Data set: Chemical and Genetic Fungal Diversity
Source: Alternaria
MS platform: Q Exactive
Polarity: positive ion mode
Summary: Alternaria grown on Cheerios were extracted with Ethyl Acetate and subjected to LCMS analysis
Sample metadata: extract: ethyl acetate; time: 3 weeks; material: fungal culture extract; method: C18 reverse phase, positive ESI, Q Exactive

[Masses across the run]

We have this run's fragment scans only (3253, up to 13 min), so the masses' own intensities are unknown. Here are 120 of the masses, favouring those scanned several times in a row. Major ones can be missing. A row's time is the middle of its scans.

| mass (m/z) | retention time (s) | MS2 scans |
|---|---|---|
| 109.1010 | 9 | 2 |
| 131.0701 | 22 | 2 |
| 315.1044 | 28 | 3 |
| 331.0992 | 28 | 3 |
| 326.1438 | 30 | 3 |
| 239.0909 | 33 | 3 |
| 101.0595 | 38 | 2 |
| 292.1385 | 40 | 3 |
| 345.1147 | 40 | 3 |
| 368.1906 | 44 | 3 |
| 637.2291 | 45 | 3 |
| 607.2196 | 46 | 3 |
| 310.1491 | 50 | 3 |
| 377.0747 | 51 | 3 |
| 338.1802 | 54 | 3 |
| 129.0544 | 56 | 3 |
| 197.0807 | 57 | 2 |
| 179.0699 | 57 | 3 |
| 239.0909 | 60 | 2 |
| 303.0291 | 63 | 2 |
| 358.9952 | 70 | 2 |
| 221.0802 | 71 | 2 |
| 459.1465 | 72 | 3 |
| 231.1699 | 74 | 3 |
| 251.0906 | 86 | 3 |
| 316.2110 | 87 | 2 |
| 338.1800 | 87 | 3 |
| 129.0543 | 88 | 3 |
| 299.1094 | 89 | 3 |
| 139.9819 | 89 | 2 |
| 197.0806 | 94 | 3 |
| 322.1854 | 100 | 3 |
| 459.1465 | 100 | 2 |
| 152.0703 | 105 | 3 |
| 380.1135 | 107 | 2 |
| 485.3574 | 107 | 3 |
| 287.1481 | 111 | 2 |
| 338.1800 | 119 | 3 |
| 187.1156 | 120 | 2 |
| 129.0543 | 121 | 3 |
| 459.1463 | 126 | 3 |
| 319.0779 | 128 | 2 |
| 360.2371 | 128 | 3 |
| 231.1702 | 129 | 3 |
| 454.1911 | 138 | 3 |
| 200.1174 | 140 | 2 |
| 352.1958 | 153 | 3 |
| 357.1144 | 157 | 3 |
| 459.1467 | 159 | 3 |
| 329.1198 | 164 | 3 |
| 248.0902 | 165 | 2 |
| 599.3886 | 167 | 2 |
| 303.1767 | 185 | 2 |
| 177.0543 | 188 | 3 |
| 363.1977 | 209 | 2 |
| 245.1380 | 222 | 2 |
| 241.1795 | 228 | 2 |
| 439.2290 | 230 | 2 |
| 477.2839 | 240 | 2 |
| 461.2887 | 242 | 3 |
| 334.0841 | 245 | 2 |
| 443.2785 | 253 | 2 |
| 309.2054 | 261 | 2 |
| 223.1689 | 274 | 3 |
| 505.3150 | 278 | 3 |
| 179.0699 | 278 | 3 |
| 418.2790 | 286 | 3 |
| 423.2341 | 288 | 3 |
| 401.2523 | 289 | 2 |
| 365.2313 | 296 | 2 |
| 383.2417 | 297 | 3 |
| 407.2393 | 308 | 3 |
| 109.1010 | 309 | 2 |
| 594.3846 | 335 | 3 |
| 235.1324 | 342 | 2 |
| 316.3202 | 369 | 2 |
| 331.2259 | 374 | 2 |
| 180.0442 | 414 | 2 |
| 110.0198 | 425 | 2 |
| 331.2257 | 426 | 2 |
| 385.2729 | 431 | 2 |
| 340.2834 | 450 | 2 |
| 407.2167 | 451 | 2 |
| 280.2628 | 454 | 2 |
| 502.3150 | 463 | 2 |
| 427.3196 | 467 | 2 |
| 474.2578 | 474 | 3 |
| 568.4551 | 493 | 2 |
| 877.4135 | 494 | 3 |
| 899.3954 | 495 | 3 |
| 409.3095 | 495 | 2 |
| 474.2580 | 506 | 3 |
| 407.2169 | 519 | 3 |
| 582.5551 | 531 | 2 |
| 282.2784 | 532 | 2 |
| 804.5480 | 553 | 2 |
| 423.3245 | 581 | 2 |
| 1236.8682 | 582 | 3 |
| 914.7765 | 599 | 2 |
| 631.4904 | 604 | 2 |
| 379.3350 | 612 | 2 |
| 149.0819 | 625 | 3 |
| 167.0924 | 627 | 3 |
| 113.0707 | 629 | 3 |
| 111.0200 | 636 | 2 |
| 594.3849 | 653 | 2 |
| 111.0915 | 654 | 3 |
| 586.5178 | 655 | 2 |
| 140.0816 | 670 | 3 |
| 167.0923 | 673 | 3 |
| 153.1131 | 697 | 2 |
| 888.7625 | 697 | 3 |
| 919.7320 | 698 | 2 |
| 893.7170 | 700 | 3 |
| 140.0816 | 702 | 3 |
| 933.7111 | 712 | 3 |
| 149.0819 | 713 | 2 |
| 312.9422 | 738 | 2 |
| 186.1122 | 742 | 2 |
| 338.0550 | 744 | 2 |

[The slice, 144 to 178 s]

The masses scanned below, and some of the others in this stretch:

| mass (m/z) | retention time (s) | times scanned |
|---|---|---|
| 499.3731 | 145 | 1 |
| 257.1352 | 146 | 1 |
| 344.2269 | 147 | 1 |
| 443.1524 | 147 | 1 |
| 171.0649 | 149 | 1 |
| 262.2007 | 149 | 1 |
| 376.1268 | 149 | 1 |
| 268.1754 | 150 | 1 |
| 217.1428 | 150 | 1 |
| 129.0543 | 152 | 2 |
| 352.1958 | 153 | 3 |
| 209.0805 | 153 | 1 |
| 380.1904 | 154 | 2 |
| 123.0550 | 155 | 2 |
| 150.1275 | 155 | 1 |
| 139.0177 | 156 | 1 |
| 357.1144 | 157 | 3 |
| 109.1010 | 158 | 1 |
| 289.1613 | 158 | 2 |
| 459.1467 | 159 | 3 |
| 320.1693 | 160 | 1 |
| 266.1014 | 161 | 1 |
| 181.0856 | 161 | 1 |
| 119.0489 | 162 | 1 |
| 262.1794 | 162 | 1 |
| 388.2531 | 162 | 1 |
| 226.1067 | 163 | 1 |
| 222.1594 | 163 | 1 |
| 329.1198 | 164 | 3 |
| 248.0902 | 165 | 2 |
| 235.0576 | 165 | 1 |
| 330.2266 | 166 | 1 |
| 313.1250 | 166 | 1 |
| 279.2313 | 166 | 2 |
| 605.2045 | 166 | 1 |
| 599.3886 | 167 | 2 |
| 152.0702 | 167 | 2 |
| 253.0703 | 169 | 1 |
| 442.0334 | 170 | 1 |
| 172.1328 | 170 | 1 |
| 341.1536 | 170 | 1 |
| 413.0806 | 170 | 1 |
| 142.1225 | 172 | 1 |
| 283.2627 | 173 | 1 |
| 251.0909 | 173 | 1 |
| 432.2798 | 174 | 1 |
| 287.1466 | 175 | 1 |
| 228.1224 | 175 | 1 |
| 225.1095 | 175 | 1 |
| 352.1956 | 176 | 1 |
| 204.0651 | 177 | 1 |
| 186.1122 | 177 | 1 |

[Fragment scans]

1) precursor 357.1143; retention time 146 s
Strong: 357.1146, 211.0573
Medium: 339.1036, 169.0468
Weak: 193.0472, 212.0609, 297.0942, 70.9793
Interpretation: Ion C14H22NaO9+, likely [M+Na]+ of C14H22O9; structure open. (p = 0.96).
Annotated peaks:
- 357.1146 = precursor
- 339.1036 = C14H20NaO8+ (loss of H2O)
- 297.0942 = C12H18NaO7+ (loss of C2H4O2)
- 211.0573 = C8H12NaO5+
- 193.0472 = C8H10NaO4+
- 169.0468 = C6H10NaO4+

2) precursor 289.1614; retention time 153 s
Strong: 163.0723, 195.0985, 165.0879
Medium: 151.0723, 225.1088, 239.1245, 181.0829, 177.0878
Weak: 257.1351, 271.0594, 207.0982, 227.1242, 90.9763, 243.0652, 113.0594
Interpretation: Ion formula probably C10H21N6O4+.

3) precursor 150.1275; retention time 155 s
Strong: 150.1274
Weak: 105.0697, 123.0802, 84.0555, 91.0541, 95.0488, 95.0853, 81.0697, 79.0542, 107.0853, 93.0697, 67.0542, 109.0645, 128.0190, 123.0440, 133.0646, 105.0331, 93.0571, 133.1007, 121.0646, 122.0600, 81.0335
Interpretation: Ion formula C10H16N+; adduct and structure open.

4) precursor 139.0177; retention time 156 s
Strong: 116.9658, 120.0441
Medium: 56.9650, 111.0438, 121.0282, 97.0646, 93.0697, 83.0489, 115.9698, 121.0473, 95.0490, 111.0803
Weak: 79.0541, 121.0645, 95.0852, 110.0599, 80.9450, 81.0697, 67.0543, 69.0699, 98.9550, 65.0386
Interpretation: Unknown.

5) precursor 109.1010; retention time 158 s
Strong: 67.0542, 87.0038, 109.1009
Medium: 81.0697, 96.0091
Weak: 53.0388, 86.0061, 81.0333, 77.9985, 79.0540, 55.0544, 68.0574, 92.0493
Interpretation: Ion formula C8H13+; adduct and structure open. (p = 1.00).
Annotated peaks:
- 109.1009 = precursor
- 81.0697 = C6H9+ (loss of C2H4)
- 79.0540 = C6H7+ (loss of C2H6)
- 67.0542 = C5H7+ (loss of C3H6)
- 55.0544 = C4H7+ (loss of C4H6)
- 53.0388 = C4H5+ (loss of C4H8)

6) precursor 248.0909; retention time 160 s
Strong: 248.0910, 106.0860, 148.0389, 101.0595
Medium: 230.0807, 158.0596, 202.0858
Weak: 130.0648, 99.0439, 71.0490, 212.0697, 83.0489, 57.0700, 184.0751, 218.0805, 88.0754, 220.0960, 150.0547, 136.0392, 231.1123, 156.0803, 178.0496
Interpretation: Ion formula C13H14NO4+; adduct and structure open. (p = 0.99).
Annotated peaks:
- 248.0910 = precursor
- 230.0807 = C13H12NO3+ (loss of H2O)
- 220.0960 = C12H14NO3+ (loss of CO)
- 218.0805 = C12H12NO3+ (loss of CH2O)
- 212.0697 = C13H10NO2+ (loss of 2 H2O)
- 202.0858 = C12H12NO2+ (loss of CH2O2)
- 184.0751 = C12H10NO+ (loss of CH2O2 + H2O)
- 178.0496 = C9H8NO3+ (loss of C4H6O)
- 158.0596 = C10H8NO+ (loss of C3H6O3)
- 156.0803 = C11H10N+ (loss of C2H4O4)
- 150.0547 = C8H8NO2+ (loss of C5H6O2)
- 148.0389 = C8H6NO2+
- 136.0392 = C7H6NO2+
- 130.0648 = C9H8N+
- 101.0595 = C5H9O2+
- 99.0439 = C5H7O2+
- 83.0489 = C5H7O+
- 71.0490 = C4H7O+
- 57.0700 = C4H9+

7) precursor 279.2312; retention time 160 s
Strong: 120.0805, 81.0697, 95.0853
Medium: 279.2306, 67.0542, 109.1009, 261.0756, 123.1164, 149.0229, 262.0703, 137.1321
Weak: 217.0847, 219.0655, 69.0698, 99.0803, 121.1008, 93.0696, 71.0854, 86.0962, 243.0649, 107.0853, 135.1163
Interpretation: Small ions: 137.1321 C10H17+, 135.1163 C10H15+, 123.1164 C9H15+, 109.1009 C8H13+, 107.0853 C8H11+, 99.0803 C6H11O+, 95.0853 C7H11+, 93.0696 C7H9+, 86.0962 C5H12N+, 81.0697 C6H9+, 71.0854 C5H11+, 69.0698 C5H9+, 67.0542 C5H7+.

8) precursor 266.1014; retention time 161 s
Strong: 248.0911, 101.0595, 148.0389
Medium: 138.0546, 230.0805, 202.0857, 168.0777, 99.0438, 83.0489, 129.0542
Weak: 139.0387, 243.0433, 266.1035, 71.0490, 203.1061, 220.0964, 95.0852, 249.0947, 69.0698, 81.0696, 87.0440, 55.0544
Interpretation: Ion C13H16NO5+, likely [M+H]+ of C13H15NO5; structure open. (p = 0.85).
Annotated peaks:
- 266.1035 = precursor
- 248.0911 = C13H14NO4+ (loss of H2O)
- 230.0805 = C13H12NO3+ (loss of 2 H2O)
- 220.0964 = C12H14NO3+ (loss of CH2O2)
- 202.0857 = C12H12NO2+ (loss of CH2O2 + H2O)
- 168.0777 = C9H12O3+•
- 148.0389 = C8H6NO2+
- 139.0387 = C7H7O3+
- 138.0546 = C7H8NO2+
- 129.0542 = C6H9O3+
- 101.0595 = C5H9O2+
- 99.0438 = C5H7O2+
- 95.0852 = C7H11+
- 87.0440 = C4H7O2+
- 83.0489 = C5H7O+
- 81.0696 = C6H9+
- 71.0490 = C4H7O+
- 69.0698 = C5H9+
- 55.0544 = C4H7+

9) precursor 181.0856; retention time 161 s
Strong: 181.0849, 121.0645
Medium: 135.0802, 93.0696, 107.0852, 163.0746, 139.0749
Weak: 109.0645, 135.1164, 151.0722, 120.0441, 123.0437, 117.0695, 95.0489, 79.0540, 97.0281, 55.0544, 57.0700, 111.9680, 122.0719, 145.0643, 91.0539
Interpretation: Ion formula C10H13O3+; adduct and structure open. (p = 1.00).
Annotated peaks:
- 181.0849 = precursor
- 163.0746 = C10H11O2+ (loss of H2O)
- 145.0643 = C10H9O+ (loss of 2 H2O)
- 139.0749 = C8H11O2+ (loss of C2H2O)
- 135.0802 = C9H11O+ (loss of CH2O2)
- 123.0437 = C7H7O2+ (loss of C3H6O)
- 122.0719 = C8H10O+•
- 121.0645 = C8H9O+ (loss of C2H4O2)
- 117.0695 = C9H9+ (loss of CH2O2 + H2O)
- 109.0645 = C7H9O+ (loss of C3H4O2)
- 107.0852 = C8H11+ (loss of C2H2O3)
- 97.0281 = C5H5O2+ (loss of C5H8O)
- 95.0489 = C6H7O+ (loss of C4H6O2)
- 93.0696 = C7H9+ (loss of C3H4O3)
- 91.0539 = C7H7+ (loss of C3H6O3)
- 79.0540 = C6H7+
- 57.0700 = C4H9+
- 55.0544 = C4H7+

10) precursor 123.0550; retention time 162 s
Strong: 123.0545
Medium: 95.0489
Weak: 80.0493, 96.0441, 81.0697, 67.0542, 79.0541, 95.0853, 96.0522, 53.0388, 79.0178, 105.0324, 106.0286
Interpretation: Ion formula C6H7N2O+; adduct and structure open.

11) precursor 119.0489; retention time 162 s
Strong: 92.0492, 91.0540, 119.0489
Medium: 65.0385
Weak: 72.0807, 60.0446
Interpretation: Ion formula C8H7O+; adduct and structure open. (p = 0.99).
Annotated peaks:
- 119.0489 = precursor
- 91.0540 = C7H7+ (loss of CO)
- 65.0385 = C5H5+ (loss of C3H2O)

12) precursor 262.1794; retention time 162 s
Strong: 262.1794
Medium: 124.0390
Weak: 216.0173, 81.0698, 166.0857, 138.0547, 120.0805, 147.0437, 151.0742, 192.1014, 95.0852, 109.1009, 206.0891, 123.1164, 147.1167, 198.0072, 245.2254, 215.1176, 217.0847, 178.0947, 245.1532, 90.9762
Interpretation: Ion formula C16H24NO2+; adduct and structure open. A better scan would help confirm this. (p = 0.91).
Annotated peaks:
- 262.1794 = precursor
- 245.1532 = C16H21O2+ (loss of NH3)
- 192.1014 = C11H14NO2+ (loss of C5H10)
- 166.0857 = C9H12NO2+ (loss of C7H12)
- 151.0742 = C9H11O2+
- 147.1167 = C11H15+
- 147.0437 = C9H7O2+
- 138.0547 = C7H8NO2+
- 124.0390 = C6H6NO2+
- 123.1164 = C9H15+
- 120.0805 = C8H10N+
- 109.1009 = C8H13+
- 95.0852 = C7H11+
- 81.0698 = C6H9+

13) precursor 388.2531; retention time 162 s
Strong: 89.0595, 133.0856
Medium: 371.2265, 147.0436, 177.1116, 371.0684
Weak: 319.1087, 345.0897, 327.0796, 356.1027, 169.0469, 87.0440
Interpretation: [M+NH4]+ of C16H34O9, probably Octaethylene glycol, OCCOCCOCCOCCOCCOCCOCCOCCO. (p = 0.89). Class: Organooxygen compounds.
Annotated peaks:
- 371.2265 = C16H35O9+ (loss of NH3)
- 177.1116 = C8H17O4+ (piece *CCOCCOCCOCCO)
- 147.0436 = C9H7O2+
- 133.0856 = C6H13O3+ (piece *CCOCCOCCO)
- 89.0595 = C4H9O2+ (piece *CCOCCO)
- 87.0440 = C4H7O2+
Ranked candidates for C16H34O9 [M+NH4]+:
- 0.89 Octaethylene glycol, OCCOCCOCCOCCOCCOCCOCCOCCO
- 0.11 not listed

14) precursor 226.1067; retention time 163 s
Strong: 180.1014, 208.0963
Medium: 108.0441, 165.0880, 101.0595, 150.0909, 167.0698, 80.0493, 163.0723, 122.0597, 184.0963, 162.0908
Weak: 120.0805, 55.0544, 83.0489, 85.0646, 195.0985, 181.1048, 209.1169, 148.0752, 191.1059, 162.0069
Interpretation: Ion C11H16NO4+, likely [M+H]+ of C11H15NO4; structure open. (p = 0.99).
Annotated peaks:
- 208.0963 = C11H14NO3+ (loss of H2O)
- 184.0963 = C9H14NO3+ (loss of C2H2O)
- 180.1014 = C10H14NO2+ (loss of CH2O2)
- 167.0698 = C9H11O3+ (loss of C2H5NO)
- 162.0908 = C10H12NO+ (loss of CH2O2 + H2O)
- 150.0909 = C9H12NO+ (loss of C2H4O3)
- 148.0752 = C9H10NO+ (loss of C2H6O3)
- 122.0597 = C7H8NO+
- 120.0805 = C8H10N+
- 108.0441 = C6H6NO+
- 101.0595 = C5H9O2+
- 85.0646 = C5H9O+
- 83.0489 = C5H7O+
- 80.0493 = C5H6N+
- 55.0544 = C4H7+
Ranked candidates for C11H15NO4 [M+H]+:
- 0.11 5-[2-formyl-5-(hydroxymethyl)pyrrol-1-yl]pentanoic acid, O=Cc1ccc(CO)n1CCCCC(=O)O (in silico)
- 0.89 not listed

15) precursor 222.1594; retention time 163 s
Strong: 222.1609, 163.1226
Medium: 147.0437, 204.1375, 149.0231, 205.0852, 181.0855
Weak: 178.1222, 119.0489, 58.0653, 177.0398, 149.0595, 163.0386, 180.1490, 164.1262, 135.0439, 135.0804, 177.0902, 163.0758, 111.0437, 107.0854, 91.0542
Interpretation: Ion formula probably C12H20N3O+. (p = 0.63).
Annotated peaks:
- 222.1609 = precursor
- 180.1490 = C10H18N3+ (loss of C2H2O)
- 178.1222 = C11H16NO+ (loss of CH4N2)
- 163.1226 = C10H15N2+ (loss of C2H5NO)
- 119.0489 = C8H7O+
- 58.0653 = C3H8N+

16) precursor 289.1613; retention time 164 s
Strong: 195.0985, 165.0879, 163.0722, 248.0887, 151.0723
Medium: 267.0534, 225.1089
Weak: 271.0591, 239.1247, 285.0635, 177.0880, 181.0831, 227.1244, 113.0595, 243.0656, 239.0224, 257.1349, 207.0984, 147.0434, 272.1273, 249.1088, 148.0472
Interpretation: Ion C10H21N6O4+, likely [M+H]+ of C10H20N6O4; structure open.

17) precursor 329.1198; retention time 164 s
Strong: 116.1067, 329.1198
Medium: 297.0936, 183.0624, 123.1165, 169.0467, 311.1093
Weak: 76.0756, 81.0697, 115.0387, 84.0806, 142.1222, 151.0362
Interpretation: Ion C13H22NaO8+, likely [M+Na]+ of C13H22O8; structure open. (p = 0.98).
Annotated peaks:
- 329.1198 = precursor
- 311.1093 = C13H20NaO7+ (loss of H2O)
- 297.0936 = C12H18NaO7+ (loss of CH4O)
- 183.0624 = C7H12NaO4+
- 169.0467 = C6H10NaO4+
- 123.1165 = C9H15+
- 115.0387 = C5H7O3+
- 81.0697 = C6H9+

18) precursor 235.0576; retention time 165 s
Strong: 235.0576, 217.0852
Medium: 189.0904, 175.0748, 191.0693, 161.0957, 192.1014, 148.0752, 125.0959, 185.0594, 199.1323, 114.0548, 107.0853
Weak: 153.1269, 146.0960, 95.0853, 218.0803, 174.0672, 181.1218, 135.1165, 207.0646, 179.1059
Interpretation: Ion formula probably C10H12NaO5+. Another ion of the same compound would help confirm this.

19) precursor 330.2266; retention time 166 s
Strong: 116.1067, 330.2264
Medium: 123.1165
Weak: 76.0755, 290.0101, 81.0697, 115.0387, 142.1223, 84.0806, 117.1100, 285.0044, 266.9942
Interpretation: Ion C17H32NO5+, likely [M+H]+ of C17H31NO5; structure open. (p = 0.96).
Annotated peaks:
- 330.2264 = precursor
- 142.1223 = C8H16NO+
- 123.1165 = C9H15+
- 116.1067 = C6H14NO+
- 115.0387 = C5H7O3+
- 84.0806 = C5H10N+
- 81.0697 = C6H9+
- 76.0755 = C3H10NO+
Ranked candidates for C17H31NO5 [M+H]+:
- 0.09 COCCN1C(C)(C)CC(OC(=O)CCCC(=O)O)CC1(C)C (in silico)
- 0.06 COCCN1C(C)(C)CC(OC(=O)CCC(=O)OC)CC1(C)C (in silico)
- 0.85 not listed

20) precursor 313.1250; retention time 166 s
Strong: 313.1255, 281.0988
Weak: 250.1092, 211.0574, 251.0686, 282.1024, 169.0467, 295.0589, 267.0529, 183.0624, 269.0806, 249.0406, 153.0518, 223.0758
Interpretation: Ion formula probably C13H22NaO7+. (p = 0.86).
Annotated peaks:
- 313.1255 = precursor
- 281.0988 = C12H18NaO6+ (loss of CH4O)
- 211.0574 = C8H12NaO5+
- 183.0624 = C7H12NaO4+
- 169.0467 = C6H10NaO4+

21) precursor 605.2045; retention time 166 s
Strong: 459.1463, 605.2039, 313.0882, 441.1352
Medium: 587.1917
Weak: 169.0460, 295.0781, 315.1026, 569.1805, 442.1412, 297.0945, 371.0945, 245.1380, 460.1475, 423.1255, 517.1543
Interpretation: Ion formula probably C24H38NaO16+. (p = 0.79).
Annotated peaks:
- 605.2039 = precursor
- 587.1917 = C24H36NaO15+ (loss of H2O)
- 459.1463 = C18H28NaO12+
- 441.1352 = C18H26NaO11+
- 313.0882 = C12H18NaO8+
- 297.0945 = C12H18NaO7+
- 295.0781 = C12H16NaO7+
- 169.0460 = C6H10NaO4+

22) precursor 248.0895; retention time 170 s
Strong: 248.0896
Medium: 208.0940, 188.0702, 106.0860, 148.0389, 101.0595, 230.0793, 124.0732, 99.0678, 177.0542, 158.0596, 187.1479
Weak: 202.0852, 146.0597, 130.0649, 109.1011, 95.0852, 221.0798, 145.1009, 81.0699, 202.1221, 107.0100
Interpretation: Elutes with scan 8, and the two masses fit one molecule, C13H15NO5, as [M+H]+ there and [M+H-H2O]+ here. Going by this scan only: Ion formula probably C11H15NNaO4+. A better scan would help confirm this. (p = 0.72).
Annotated peaks:
- 248.0896 = precursor
- 188.0702 = C11H10NO2+
- 177.0542 = C10H9O3+
- 158.0596 = C10H8NO+
- 148.0389 = C8H6NO2+
- 146.0597 = C9H8NO+
- 130.0649 = C9H8N+
- 124.0732 = C5H11NNaO+
- 109.1011 = C8H13+
- 107.0100 = C4H4NaO2+
- 106.0860 = C4H12NO2+
- 101.0595 = C5H9O2+
- 95.0852 = C7H11+
- 81.0699 = C6H9+

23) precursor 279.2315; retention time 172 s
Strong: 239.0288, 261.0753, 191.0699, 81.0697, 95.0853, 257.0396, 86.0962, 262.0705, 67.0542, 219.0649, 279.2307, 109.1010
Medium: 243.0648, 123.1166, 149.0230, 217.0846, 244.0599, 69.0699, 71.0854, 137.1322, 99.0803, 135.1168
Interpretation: Small ions: 137.1322 C10H17+, 135.1168 C10H15+, 123.1166 C9H15+, 109.1010 C8H13+, 99.0803 C6H11O+, 95.0853 C7H11+, 86.0962 C5H12N+, 81.0697 C6H9+, 71.0854 C5H11+, 69.0699 C5H9+, 67.0542 C5H7+.

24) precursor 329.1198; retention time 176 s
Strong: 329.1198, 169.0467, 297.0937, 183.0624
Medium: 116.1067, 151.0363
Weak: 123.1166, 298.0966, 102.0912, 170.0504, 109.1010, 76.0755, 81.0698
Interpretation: Ion C13H22NaO8+, likely [M+Na]+ of C13H22O8; structure open. (p = 0.99).
Annotated peaks:
- 329.1198 = precursor
- 297.0937 = C12H18NaO7+ (loss of CH4O)
- 183.0624 = C7H12NaO4+
- 169.0467 = C6H10NaO4+
- 151.0363 = C6H8NaO3+
- 123.1166 = C9H15+

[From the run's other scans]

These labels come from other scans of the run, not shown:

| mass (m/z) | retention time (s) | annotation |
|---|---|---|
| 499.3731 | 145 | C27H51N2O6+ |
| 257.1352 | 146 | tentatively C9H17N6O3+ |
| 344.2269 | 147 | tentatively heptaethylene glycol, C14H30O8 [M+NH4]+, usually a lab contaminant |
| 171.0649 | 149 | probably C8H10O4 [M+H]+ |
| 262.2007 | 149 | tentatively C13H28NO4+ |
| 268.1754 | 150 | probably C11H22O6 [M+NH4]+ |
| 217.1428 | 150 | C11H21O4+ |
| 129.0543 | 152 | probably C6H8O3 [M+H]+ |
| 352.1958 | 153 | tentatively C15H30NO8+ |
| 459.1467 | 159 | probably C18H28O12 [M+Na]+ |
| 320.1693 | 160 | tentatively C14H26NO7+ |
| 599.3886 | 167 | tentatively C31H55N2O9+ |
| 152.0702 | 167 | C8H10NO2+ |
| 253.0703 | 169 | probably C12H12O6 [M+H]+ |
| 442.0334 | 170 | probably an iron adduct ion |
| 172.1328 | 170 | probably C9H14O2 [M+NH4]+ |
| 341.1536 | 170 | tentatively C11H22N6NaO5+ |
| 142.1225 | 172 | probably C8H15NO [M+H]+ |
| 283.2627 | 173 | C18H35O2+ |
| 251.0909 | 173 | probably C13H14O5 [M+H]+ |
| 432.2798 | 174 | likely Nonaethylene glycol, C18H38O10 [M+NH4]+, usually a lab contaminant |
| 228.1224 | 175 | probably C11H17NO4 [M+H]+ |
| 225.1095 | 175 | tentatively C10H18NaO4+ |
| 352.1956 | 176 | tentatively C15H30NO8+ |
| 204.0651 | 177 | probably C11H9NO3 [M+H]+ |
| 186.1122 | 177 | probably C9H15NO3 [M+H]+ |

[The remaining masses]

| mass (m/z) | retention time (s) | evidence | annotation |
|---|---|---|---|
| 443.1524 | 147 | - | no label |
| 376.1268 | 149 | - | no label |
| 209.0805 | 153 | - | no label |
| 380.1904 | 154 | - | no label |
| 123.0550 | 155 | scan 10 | probably C6H7N2O+ |
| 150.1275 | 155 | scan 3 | probably C10H16N+ |
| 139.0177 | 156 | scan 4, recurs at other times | no label (perhaps background, or a peak's tail) |
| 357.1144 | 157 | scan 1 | probably C14H22O9 [M+Na]+ |
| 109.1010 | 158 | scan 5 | C8H13+ |
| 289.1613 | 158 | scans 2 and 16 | probably C10H20N6O4 [M+H]+ |
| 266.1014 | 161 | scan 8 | probably C13H15NO5 [M+H]+ |
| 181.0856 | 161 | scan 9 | C10H13O3+ |
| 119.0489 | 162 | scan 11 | C8H7O+ |
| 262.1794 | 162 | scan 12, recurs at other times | probably C16H24NO2+ (perhaps background, or a peak's tail) |
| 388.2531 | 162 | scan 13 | likely Octaethylene glycol, C16H34O9 [M+NH4]+, usually a lab contaminant |
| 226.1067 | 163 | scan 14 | probably C11H15NO4 [M+H]+ |
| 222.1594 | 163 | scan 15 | tentatively C12H20N3O+ |
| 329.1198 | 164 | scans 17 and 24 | probably C13H22O8 [M+Na]+ |
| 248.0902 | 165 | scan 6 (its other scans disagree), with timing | probably [M+H-H2O]+ of the molecule that gives 266.1014 (C13H15NO5) |
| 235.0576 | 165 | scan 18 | tentatively C10H12NaO5+ |
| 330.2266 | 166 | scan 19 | probably C17H31NO5 [M+H]+ |
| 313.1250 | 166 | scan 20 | tentatively C13H22NaO7+ |
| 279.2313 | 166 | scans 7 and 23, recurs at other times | no label (perhaps background, or a peak's tail) |
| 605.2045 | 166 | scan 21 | tentatively C24H38NaO16+ |
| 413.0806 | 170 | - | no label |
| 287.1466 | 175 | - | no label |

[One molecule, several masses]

- At 161 s, 2 masses probably come from one molecule, C13H15NO5: 266.1014 [M+H]+ and 248.0902 [M+H-H2O]+.